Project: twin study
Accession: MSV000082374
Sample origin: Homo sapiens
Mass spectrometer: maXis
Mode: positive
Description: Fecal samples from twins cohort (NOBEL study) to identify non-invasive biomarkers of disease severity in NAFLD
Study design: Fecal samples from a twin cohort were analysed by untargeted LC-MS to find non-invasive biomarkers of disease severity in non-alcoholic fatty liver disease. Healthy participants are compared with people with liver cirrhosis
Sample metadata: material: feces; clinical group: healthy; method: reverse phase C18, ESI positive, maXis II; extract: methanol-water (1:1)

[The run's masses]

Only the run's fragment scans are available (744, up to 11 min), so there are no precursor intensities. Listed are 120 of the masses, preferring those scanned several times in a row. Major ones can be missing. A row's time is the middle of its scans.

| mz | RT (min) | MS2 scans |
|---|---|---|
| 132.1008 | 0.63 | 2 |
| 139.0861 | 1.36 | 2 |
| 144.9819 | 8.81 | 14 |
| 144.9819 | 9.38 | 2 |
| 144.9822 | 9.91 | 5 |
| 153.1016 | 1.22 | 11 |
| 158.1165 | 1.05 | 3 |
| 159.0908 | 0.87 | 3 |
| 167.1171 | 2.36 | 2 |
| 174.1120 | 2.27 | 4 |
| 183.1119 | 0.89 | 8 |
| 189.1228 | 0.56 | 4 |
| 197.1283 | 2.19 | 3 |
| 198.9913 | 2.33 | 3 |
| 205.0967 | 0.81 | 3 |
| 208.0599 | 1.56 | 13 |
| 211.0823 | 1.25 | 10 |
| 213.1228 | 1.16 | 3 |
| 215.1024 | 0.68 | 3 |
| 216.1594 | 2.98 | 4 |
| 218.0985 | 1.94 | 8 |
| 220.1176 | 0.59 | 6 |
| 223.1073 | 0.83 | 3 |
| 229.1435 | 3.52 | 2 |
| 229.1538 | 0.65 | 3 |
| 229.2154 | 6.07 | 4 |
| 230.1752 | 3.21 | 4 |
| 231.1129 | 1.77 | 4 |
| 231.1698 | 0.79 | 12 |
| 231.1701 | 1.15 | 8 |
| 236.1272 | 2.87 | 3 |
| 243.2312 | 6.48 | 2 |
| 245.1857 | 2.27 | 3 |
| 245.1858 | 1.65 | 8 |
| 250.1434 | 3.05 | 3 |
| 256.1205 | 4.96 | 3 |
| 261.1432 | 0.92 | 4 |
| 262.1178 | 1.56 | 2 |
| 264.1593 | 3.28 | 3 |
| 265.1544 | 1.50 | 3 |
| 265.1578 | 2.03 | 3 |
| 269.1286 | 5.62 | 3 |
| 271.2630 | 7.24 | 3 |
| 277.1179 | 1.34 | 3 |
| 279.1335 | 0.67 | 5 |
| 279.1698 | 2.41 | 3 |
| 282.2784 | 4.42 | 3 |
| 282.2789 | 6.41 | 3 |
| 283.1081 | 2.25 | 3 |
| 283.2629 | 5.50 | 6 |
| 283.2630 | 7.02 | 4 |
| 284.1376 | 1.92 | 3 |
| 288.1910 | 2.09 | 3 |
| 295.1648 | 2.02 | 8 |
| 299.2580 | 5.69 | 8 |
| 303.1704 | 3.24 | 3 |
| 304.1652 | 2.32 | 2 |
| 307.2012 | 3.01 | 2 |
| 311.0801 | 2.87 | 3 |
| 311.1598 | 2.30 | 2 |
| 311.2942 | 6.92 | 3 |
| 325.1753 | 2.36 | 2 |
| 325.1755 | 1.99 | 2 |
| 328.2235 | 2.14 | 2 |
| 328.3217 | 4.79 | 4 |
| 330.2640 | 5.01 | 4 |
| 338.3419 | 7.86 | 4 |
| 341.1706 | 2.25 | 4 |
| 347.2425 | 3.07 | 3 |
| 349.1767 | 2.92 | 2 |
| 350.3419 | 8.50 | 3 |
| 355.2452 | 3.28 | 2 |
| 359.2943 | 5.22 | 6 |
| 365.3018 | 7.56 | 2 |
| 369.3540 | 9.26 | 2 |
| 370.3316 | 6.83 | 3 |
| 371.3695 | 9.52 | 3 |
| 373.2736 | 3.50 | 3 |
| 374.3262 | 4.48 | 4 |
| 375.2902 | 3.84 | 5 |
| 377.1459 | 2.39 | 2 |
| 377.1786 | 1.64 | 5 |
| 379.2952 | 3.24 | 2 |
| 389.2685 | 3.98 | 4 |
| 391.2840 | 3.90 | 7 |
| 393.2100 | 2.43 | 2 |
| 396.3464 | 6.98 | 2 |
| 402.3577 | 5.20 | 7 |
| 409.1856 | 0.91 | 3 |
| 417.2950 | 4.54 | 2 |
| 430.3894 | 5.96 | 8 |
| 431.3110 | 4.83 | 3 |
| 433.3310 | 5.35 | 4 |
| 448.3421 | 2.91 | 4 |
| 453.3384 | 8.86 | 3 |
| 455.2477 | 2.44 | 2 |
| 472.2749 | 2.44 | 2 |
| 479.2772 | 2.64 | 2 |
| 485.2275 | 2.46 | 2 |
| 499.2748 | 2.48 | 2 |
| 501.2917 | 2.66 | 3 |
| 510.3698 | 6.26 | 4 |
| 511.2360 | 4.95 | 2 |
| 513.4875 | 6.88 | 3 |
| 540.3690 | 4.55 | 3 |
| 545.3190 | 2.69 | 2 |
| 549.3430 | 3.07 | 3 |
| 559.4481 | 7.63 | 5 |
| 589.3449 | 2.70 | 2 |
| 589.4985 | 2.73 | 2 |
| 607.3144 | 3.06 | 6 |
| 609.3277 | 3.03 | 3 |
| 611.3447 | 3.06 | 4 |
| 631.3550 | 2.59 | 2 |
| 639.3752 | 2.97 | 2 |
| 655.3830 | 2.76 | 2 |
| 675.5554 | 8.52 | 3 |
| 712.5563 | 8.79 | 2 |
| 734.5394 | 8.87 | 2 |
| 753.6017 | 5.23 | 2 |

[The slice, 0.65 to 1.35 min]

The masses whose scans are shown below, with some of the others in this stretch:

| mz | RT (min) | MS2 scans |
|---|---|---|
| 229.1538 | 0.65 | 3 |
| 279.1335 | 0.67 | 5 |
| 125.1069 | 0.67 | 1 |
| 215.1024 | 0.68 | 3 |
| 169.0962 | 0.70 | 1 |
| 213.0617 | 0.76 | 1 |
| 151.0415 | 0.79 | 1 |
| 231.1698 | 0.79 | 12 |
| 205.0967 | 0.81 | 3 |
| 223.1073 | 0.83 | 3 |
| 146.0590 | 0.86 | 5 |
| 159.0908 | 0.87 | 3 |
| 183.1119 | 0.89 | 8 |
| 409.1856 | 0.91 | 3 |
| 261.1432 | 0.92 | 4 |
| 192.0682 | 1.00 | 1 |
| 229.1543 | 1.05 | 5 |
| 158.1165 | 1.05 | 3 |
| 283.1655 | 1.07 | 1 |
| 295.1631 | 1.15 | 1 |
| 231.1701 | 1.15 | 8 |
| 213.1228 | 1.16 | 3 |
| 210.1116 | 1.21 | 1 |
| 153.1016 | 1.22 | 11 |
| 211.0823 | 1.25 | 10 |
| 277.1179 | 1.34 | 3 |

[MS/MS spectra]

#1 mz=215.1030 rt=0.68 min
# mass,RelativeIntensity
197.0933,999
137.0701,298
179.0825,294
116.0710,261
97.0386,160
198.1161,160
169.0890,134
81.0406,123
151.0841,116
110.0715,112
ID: Tentative composition C9H15N2O4+. A better scan would help confirm this.

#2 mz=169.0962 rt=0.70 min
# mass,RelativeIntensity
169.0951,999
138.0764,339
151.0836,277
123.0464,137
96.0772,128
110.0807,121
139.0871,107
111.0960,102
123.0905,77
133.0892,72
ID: C8H13N2O2+; most likely C8H12N2O2 as [M+H]+. No structure assigned.

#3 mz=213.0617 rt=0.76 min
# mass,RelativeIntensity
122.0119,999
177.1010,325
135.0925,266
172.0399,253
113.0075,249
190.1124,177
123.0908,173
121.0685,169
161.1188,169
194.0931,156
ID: Appears at about the same time as scan 2, and together they fit one molecule, C8H12N2O2, as [M+H]+ there and [M+2Na-H]+ here. From this scan alone: No confident match or formula.

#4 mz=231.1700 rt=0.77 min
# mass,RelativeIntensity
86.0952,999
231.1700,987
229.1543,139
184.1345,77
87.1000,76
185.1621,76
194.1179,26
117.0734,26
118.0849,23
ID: C11H23N2O3+; most likely C11H22N2O3 as [M+H]+. No structure assigned. A better scan would help confirm this.
Peak formulas, by exact mass: 231.1700: precursor; 185.1621: C10H21N2O+ (CH2O2 lost); 86.0952: C5H12N+

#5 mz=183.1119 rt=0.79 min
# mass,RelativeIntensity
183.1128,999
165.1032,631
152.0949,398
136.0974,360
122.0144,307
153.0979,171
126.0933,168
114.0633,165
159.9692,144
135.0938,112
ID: C9H15N2O2+; most likely C9H14N2O2 as [M+H]+. No structure assigned.

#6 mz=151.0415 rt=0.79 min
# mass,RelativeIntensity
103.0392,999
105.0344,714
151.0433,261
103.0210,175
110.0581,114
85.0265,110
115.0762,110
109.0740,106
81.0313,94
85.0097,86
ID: [M+H]+ of C5H10O3S; best candidate, uncertain: 2-hydroxy-4-(methylthio)butanoate, CSCCC(O)C(=O)O.
Peak formulas, by exact mass: 103.0392: C4H7O3+ (CH4S lost); 103.0210: C4H7OS+ (CH4O2 lost); 85.0265: C4H5O2+; 85.0097: C4H5S+
Possible structures for C5H10O3S [M+H]+ (probability): 2-hydroxy-4-(methylthio)butanoate, CSCCC(O)C(=O)O: 55%; not listed: 45%

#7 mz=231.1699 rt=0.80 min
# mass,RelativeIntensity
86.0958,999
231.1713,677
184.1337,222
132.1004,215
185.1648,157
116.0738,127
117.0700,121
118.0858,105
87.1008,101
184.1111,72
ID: C11H23N2O3+; most likely C11H22N2O3 as [M+H]+. No structure assigned. Likely class: Carboxylic acids and derivatives. A better scan would help confirm this.
Peak formulas, by exact mass: 231.1713: precursor; 185.1648: C10H21N2O+ (CH2O2 lost); 184.1337: C10H18NO2+ (CH5NO lost); 132.1004: C6H14NO2+ (C5H9NO lost); 118.0858: C5H12NO2+; 117.0700: C9H9+; 86.0958: C5H12N+
Possible structures for C11H22N2O3 [M+H]+ (probability): Valylleucine, CC(C)CC(NC(=O)C(N)C(C)C)C(=O)O: 7%; ValylIsoleucine, CCC(C)C(NC(=O)C(N)C(C)C)C(=O)O: 6%; Leucylvaline, CC(C)CC(N)C(=O)NC(C(=O)O)C(C)C: 5%; CCCCNCC(=O)NC(C(=O)O)C(C)C: 3%; 2-(5-aminopentanoylamino)-4-methylpentanoic acid, CC(C)CC(NC(=O)CCCCN)C(=O)O: 3%; not listed: 76%

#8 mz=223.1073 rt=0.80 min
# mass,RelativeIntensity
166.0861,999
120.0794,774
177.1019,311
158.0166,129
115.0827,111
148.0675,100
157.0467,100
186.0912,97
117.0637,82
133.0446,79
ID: [M+H]+ of C11H14N2O3; probably Glycyl-phenylalanine, NCC(=O)NC(Cc1ccccc1)C(=O)O or a near isomer. Likely class: Carboxylic acids and derivatives.
Peak formulas, by exact mass: 177.1019: C10H13N2O+ (CH2O2 lost); 166.0861: C9H12NO2+ (C2H3NO lost); 120.0794: C8H10N+; 117.0637: C4H9N2O2+

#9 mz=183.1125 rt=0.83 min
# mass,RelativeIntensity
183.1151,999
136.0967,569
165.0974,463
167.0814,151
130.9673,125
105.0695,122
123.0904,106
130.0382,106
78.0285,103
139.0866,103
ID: Neutral losses: C2H4O2 to 123.0904. Small ions: 105.0695 C8H9+.

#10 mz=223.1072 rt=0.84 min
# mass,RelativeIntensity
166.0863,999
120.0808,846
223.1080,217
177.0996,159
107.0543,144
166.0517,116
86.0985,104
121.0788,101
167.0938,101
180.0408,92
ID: Tentatively Glycyl-phenylalanine, NCC(=O)NC(Cc1ccccc1)C(=O)O or a related isomer (C11H14N2O3, [M+H]+). Likely class: Carboxylic acids and derivatives. A better scan would help confirm this.
Peak formulas, by exact mass: 223.1080: precursor; 177.0996: C10H13N2O+ (CH2O2 lost); 166.0863: C9H12NO2+ (C2H3NO lost); 120.0808: C8H10N+

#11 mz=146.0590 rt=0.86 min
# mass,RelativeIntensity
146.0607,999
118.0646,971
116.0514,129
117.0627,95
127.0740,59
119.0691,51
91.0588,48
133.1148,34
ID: Formula candidates: C9H8NO+ 0.52. Neutral losses: CO to 118.0646. Small ions: 118.0646 C8H8N+.

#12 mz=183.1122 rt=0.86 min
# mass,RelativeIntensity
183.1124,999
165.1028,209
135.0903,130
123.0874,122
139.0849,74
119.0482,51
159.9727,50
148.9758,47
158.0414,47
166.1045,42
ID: C9H15N2O2+; most likely C9H14N2O2 as [M+H]+. No structure assigned.

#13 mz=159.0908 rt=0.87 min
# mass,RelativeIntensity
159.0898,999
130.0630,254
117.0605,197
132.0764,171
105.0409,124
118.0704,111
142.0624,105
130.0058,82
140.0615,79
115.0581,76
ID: Composition C10H11N2+; not identified further. A better scan would help confirm this.

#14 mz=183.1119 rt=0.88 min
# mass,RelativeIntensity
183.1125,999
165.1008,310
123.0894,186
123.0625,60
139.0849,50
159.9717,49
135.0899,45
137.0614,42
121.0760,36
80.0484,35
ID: Tentative composition C9H15N2O2+.
Peak formulas, by exact mass: 183.1125: precursor; 165.1008: C9H13N2O+ (H2O lost); 139.0849: C7H11N2O+ (C2H4O lost); 135.0899: C8H11N2+ (CH4O2 lost); 123.0894: C7H11N2+ (C2H4O2 lost); 121.0760: C7H9N2+ (C2H6O2 lost); 80.0484: C5H6N+

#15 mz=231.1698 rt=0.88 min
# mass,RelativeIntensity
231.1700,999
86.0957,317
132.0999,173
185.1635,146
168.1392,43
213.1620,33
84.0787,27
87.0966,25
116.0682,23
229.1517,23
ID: C11H23N2O3+; most likely C11H22N2O3 as [M+H]+. No structure assigned.
Peak formulas, by exact mass: 231.1700: precursor; 185.1635: C10H21N2O+ (CH2O2 lost); 132.0999: C6H14NO2+ (C5H9NO lost); 86.0957: C5H12N+; 84.0787: C5H10N+
Possible structures for C11H22N2O3 [M+H]+ (probability): Valylleucine, CC(C)CC(NC(=O)C(N)C(C)C)C(=O)O: 25%; ValylIsoleucine, CCC(C)C(NC(=O)C(N)C(C)C)C(=O)O: 11%; Leucylvaline, CC(C)CC(N)C(=O)NC(C(=O)O)C(C)C: 4%; not listed: 60%

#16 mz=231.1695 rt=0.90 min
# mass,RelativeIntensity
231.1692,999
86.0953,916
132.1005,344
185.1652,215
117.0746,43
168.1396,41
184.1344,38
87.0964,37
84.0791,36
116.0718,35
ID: C11H23N2O3+; most likely C11H22N2O3 as [M+H]+. No structure assigned.
Peak formulas, by exact mass: 231.1692: precursor; 185.1652: C10H21N2O+ (CH2O2 lost); 132.1005: C6H14NO2+ (C5H9NO lost); 86.0953: C5H12N+

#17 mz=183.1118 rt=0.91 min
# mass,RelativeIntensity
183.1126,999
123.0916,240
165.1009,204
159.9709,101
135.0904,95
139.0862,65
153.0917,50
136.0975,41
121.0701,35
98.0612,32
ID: Tentative composition C9H15N2O2+.
Peak formulas, by exact mass: 183.1126: precursor; 165.1009: C9H13N2O+ (H2O lost); 139.0862: C7H11N2O+ (C2H4O lost); 135.0904: C8H11N2+ (CH4O2 lost); 123.0916: C7H11N2+ (C2H4O2 lost)

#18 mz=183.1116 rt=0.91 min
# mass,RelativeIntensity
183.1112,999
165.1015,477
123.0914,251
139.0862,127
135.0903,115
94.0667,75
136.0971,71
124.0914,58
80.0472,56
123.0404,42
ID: C9H15N2O2+; most likely C9H14N2O2 as [M+H]+. No structure assigned. A better scan would help confirm this.
Peak formulas, by exact mass: 183.1112: precursor; 165.1015: C9H13N2O+ (H2O lost); 139.0862: C7H11N2O+ (C2H4O lost); 135.0903: C8H11N2+ (CH4O2 lost); 123.0914: C7H11N2+ (C2H4O2 lost)

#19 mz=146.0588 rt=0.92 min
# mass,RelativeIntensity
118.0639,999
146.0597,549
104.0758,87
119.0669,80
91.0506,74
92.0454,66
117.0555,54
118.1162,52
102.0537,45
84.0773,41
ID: Composition C9H8NO+; not identified further. A better scan would help confirm this.
Peak formulas, by exact mass: 146.0597: precursor; 118.0639: C8H8N+ (CO lost)

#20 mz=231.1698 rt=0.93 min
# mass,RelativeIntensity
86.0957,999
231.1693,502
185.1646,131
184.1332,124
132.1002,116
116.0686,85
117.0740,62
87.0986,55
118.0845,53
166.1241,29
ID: C11H23N2O3+; most likely C11H22N2O3 as [M+H]+. No structure assigned.
Peak formulas, by exact mass: 231.1693: precursor; 185.1646: C10H21N2O+ (CH2O2 lost); 184.1332: C10H18NO2+ (CH5NO lost); 132.1002: C6H14NO2+ (C5H9NO lost); 118.0845: C5H12NO2+; 116.0686: C5H10NO2+; 86.0957: C5H12N+

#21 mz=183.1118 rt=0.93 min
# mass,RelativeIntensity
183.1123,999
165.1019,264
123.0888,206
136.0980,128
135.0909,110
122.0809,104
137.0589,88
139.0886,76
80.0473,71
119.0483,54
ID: Tentative composition C9H15N2O2+.

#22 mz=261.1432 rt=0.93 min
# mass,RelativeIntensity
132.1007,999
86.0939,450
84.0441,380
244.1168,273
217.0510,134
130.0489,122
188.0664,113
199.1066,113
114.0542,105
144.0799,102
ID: Tentatively gamma-Glutamylleucine, CC(C)CC(NC(=O)CCC(N)C(=O)O)C(=O)O or a related isomer (C11H20N2O5, [M+H]+). Likely class: Carboxylic acids and derivatives.
Peak formulas, by exact mass: 244.1168: C11H18NO5+ (NH3 lost); 199.1066: C9H15N2O3+ (C2H6O2 lost); 144.0799: C10H10N+; 132.1007: C6H14NO2+; 130.0489: C5H8NO3+; 114.0542: C5H8NO2+; 84.0441: C4H6NO+
Possible structures for C11H20N2O5 [M+H]+ (probability): gamma-Glutamylleucine, CC(C)CC(NC(=O)CCC(N)C(=O)O)C(=O)O: 47%; gamma-Glu-Ile, CCC(C)C(NC(=O)CCC(N)C(=O)O)C(=O)O: 20%; 2-[[(4S)-4-amino-4-carboxybutanoyl]amino]hexanoic acid, CCCCC(NC(=O)CCC(N)C(=O)O)C(=O)O: 8%; not listed: 25%

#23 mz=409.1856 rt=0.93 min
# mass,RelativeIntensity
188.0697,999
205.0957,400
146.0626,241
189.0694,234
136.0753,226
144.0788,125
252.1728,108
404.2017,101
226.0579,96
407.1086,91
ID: C22H25N4O4+; most likely C22H24N4O4 as [M+H]+. No structure assigned.
Peak formulas, by exact mass: 252.1728: C18H22N+; 226.0579: C12H8N3O2+; 205.0957: C11H13N2O2+; 189.0694: C15H9+; 188.0697: C11H10NO2+; 144.0788: C10H10N+; 136.0753: C8H10NO+

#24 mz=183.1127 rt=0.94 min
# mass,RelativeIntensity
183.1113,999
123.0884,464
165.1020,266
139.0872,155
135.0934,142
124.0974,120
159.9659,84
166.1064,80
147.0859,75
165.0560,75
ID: Tentative composition C9H15N2O2+.

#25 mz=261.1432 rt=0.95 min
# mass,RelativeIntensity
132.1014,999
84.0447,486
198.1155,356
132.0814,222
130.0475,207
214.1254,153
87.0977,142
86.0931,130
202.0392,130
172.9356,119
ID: Neutral losses: C5H7NO3 to 132.1014. Small ions: 84.0447 C4H6NO+. Commonly read as 84.0447 (glutamate or glutamine fragment), though other structures fit.

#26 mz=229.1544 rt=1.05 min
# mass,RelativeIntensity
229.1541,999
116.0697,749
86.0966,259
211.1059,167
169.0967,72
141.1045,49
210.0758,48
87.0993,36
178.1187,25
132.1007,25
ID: C11H21N2O3+; most likely C11H20N2O3 as [M+H]+. No structure assigned. Likely class: Carboxylic acids and derivatives. A better scan would help confirm this.
Peak formulas, by exact mass: 229.1541: precursor; 169.0967: C8H13N2O2+ (C3H8O lost); 116.0697: C5H10NO2+; 86.0966: C5H12N+
Possible structures for C11H20N2O3 [M+H]+ (probability): H-Ile-Pro-OH, CCC(C)C(N)C(=O)N1CCCC1C(=O)O: 17%; Leucylproline, CC(C)CC(N)C(=O)N1CCCC1C(=O)O: 9%; not listed: 74%

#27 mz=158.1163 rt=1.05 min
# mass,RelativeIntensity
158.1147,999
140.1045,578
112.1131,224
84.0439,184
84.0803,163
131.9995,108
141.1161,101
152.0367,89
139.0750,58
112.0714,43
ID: Neutral losses: H2O to 140.1045. Small ions: 84.0803 C5H10N+, 84.0439 C4H6NO+. Commonly read as 84.0803 (lysine or pipecolate immonium), 84.0439 (glutamate or glutamine fragment), though other structures fit.

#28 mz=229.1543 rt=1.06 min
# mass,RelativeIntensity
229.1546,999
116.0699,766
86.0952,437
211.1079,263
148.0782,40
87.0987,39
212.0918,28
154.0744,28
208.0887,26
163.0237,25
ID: C11H21N2O3+; most likely C11H20N2O3 as [M+H]+. No structure assigned. A better scan would help confirm this.
Peak formulas, by exact mass: 229.1546: precursor; 116.0699: C5H10NO2+; 86.0952: C5H12N+
Possible structures for C11H20N2O3 [M+H]+ (probability): H-Ile-Pro-OH, CCC(C)C(N)C(=O)N1CCCC1C(=O)O: 17%; Leucylproline, CC(C)CC(N)C(=O)N1CCCC1C(=O)O: 9%; not listed: 74%

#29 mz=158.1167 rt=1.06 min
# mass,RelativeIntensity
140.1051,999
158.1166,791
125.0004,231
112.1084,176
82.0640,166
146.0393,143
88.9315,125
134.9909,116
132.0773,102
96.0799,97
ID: C8H16NO2+; most likely C8H15NO2 as [M+H]+. No structure assigned.
Peak formulas, by exact mass: 158.1166: precursor; 140.1051: C8H14NO+ (H2O lost); 96.0799: C6H10N+ (C2H6O2 lost); 82.0640: C5H8N+ (C3H8O2 lost)
Possible structures for C8H15NO2 [M+H]+ (probability): 1-[(2S)-2-hydroxypropyl]piperidin-2-one, CC(O)CN1CCCCC1=O: 25%; not listed: 75%

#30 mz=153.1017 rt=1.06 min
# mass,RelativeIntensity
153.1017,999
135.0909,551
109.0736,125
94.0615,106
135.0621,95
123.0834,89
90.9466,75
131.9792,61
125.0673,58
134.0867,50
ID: C8H13N2O+; most likely C8H12N2O as [M+H]+. No structure assigned.

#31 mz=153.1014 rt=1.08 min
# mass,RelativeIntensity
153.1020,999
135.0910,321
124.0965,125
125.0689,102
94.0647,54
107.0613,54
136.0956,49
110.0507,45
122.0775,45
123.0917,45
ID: C8H13N2O+; most likely C8H12N2O as [M+H]+. No structure assigned. A better scan would help confirm this.
Peak formulas, by exact mass: 153.1020: precursor; 135.0910: C8H11N2+ (H2O lost); 125.0689: C6H9N2O+ (C2H4 lost); 123.0917: C7H11N2+ (CH2O lost); 94.0647: C6H8N+ (C2H5NO lost)

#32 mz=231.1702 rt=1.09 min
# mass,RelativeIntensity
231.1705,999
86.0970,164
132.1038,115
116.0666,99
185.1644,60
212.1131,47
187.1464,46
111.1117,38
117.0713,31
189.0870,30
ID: C11H23N2O3+; most likely C11H22N2O3 as [M+H]+. No structure assigned.

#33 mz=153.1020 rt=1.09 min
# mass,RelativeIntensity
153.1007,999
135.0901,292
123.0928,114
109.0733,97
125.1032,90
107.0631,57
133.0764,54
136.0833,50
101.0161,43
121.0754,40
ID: C8H13N2O+; most likely C8H12N2O as [M+H]+. No structure assigned.

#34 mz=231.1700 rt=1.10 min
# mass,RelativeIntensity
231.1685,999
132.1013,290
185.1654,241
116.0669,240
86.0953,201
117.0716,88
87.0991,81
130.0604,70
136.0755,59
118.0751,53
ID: C11H23N2O3+; most likely C11H22N2O3 as [M+H]+. No structure assigned.

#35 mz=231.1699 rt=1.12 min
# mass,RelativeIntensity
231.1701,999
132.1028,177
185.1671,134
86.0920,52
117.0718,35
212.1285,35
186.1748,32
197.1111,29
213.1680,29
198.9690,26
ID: Tentative composition C11H23N2O3+.

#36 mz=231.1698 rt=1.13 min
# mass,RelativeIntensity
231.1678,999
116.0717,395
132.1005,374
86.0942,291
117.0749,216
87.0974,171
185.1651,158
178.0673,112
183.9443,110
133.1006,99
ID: C11H23N2O3+; most likely C11H22N2O3 as [M+H]+. No structure assigned.

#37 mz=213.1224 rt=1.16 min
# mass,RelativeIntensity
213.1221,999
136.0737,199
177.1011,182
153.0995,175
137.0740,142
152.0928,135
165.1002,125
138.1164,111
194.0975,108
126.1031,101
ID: Neutral losses: 2 H2O to 177.1011, C2H4O2 to 153.0995.

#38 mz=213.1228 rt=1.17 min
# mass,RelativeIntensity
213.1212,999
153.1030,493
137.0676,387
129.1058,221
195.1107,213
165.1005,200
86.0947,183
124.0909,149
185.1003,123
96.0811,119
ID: Neutral losses: H2O to 195.1107. Small ions: 96.0811 C6H10N+, 86.0947 C5H12N+. Commonly read as 86.0947 (leucine or isoleucine immonium), though other structures fit.

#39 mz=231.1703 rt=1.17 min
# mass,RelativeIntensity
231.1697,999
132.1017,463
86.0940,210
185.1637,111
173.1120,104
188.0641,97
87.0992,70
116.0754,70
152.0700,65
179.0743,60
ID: C11H23N2O3+; most likely C11H22N2O3 as [M+H]+. No structure assigned.

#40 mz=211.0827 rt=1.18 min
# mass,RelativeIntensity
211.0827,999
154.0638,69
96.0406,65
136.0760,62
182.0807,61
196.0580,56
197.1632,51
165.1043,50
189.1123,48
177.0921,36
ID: Composition C8H11N4O3+; not identified further. A better scan would help confirm this.

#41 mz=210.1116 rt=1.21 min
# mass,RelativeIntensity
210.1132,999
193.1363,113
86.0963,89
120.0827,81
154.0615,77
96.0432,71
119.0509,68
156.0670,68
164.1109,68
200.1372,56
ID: Tentative composition C11H16NO3+.

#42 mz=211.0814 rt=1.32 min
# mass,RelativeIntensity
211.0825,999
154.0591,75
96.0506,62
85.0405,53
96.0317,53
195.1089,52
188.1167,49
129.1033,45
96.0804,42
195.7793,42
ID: Composition C8H11N4O3+; not identified further. A better scan would help confirm this.

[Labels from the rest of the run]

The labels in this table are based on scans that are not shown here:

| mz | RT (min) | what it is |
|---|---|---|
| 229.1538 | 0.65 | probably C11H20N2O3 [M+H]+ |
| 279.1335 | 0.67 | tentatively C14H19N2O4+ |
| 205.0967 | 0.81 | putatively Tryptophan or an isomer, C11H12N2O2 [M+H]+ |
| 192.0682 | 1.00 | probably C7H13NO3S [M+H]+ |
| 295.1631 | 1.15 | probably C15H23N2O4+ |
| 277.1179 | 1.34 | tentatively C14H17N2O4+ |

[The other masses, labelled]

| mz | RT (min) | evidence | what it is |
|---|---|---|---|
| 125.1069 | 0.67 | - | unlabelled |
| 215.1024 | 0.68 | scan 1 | tentatively C9H15N2O4+ |
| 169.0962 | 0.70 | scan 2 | probably C8H12N2O2 [M+H]+ |
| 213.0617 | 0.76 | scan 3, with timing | probably [M+2Na-H]+ of the molecule that gives 169.0962 (C8H12N2O2) |
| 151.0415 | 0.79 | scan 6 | tentatively 2-hydroxy-4-(methylthio)butanoate, C5H10O3S [M+H]+ |
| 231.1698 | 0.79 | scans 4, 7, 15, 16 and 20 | probably C11H22N2O3 [M+H]+ |
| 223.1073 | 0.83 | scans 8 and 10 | likely Glycyl-phenylalanine or an isomer, C11H14N2O3 [M+H]+ |
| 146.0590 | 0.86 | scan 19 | probably C9H8NO+ |
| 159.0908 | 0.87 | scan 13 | probably C10H11N2+ |
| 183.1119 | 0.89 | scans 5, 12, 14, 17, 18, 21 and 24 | probably C9H14N2O2 [M+H]+ |
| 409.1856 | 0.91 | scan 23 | probably C22H24N4O4 [M+H]+ |
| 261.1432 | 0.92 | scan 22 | tentatively gamma-Glutamylleucine or an isomer, C11H20N2O5 [M+H]+ |
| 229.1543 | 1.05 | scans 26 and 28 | probably C11H20N2O3 [M+H]+ |
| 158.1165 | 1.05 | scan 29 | probably C8H15NO2 [M+H]+ |
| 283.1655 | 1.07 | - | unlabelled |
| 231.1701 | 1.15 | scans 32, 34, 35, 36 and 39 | probably C11H22N2O3 [M+H]+ |
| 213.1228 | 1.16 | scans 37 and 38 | unlabelled |
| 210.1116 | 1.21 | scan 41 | tentatively C11H16NO3+ |
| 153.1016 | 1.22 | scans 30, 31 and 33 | probably C8H12N2O [M+H]+ |
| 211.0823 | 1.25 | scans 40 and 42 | probably C8H11N4O3+ |

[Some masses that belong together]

- At 0.70 min, 2 masses probably come from one molecule, C8H12N2O2: 169.0962 [M+H]+ and 213.0617 [M+2Na-H]+.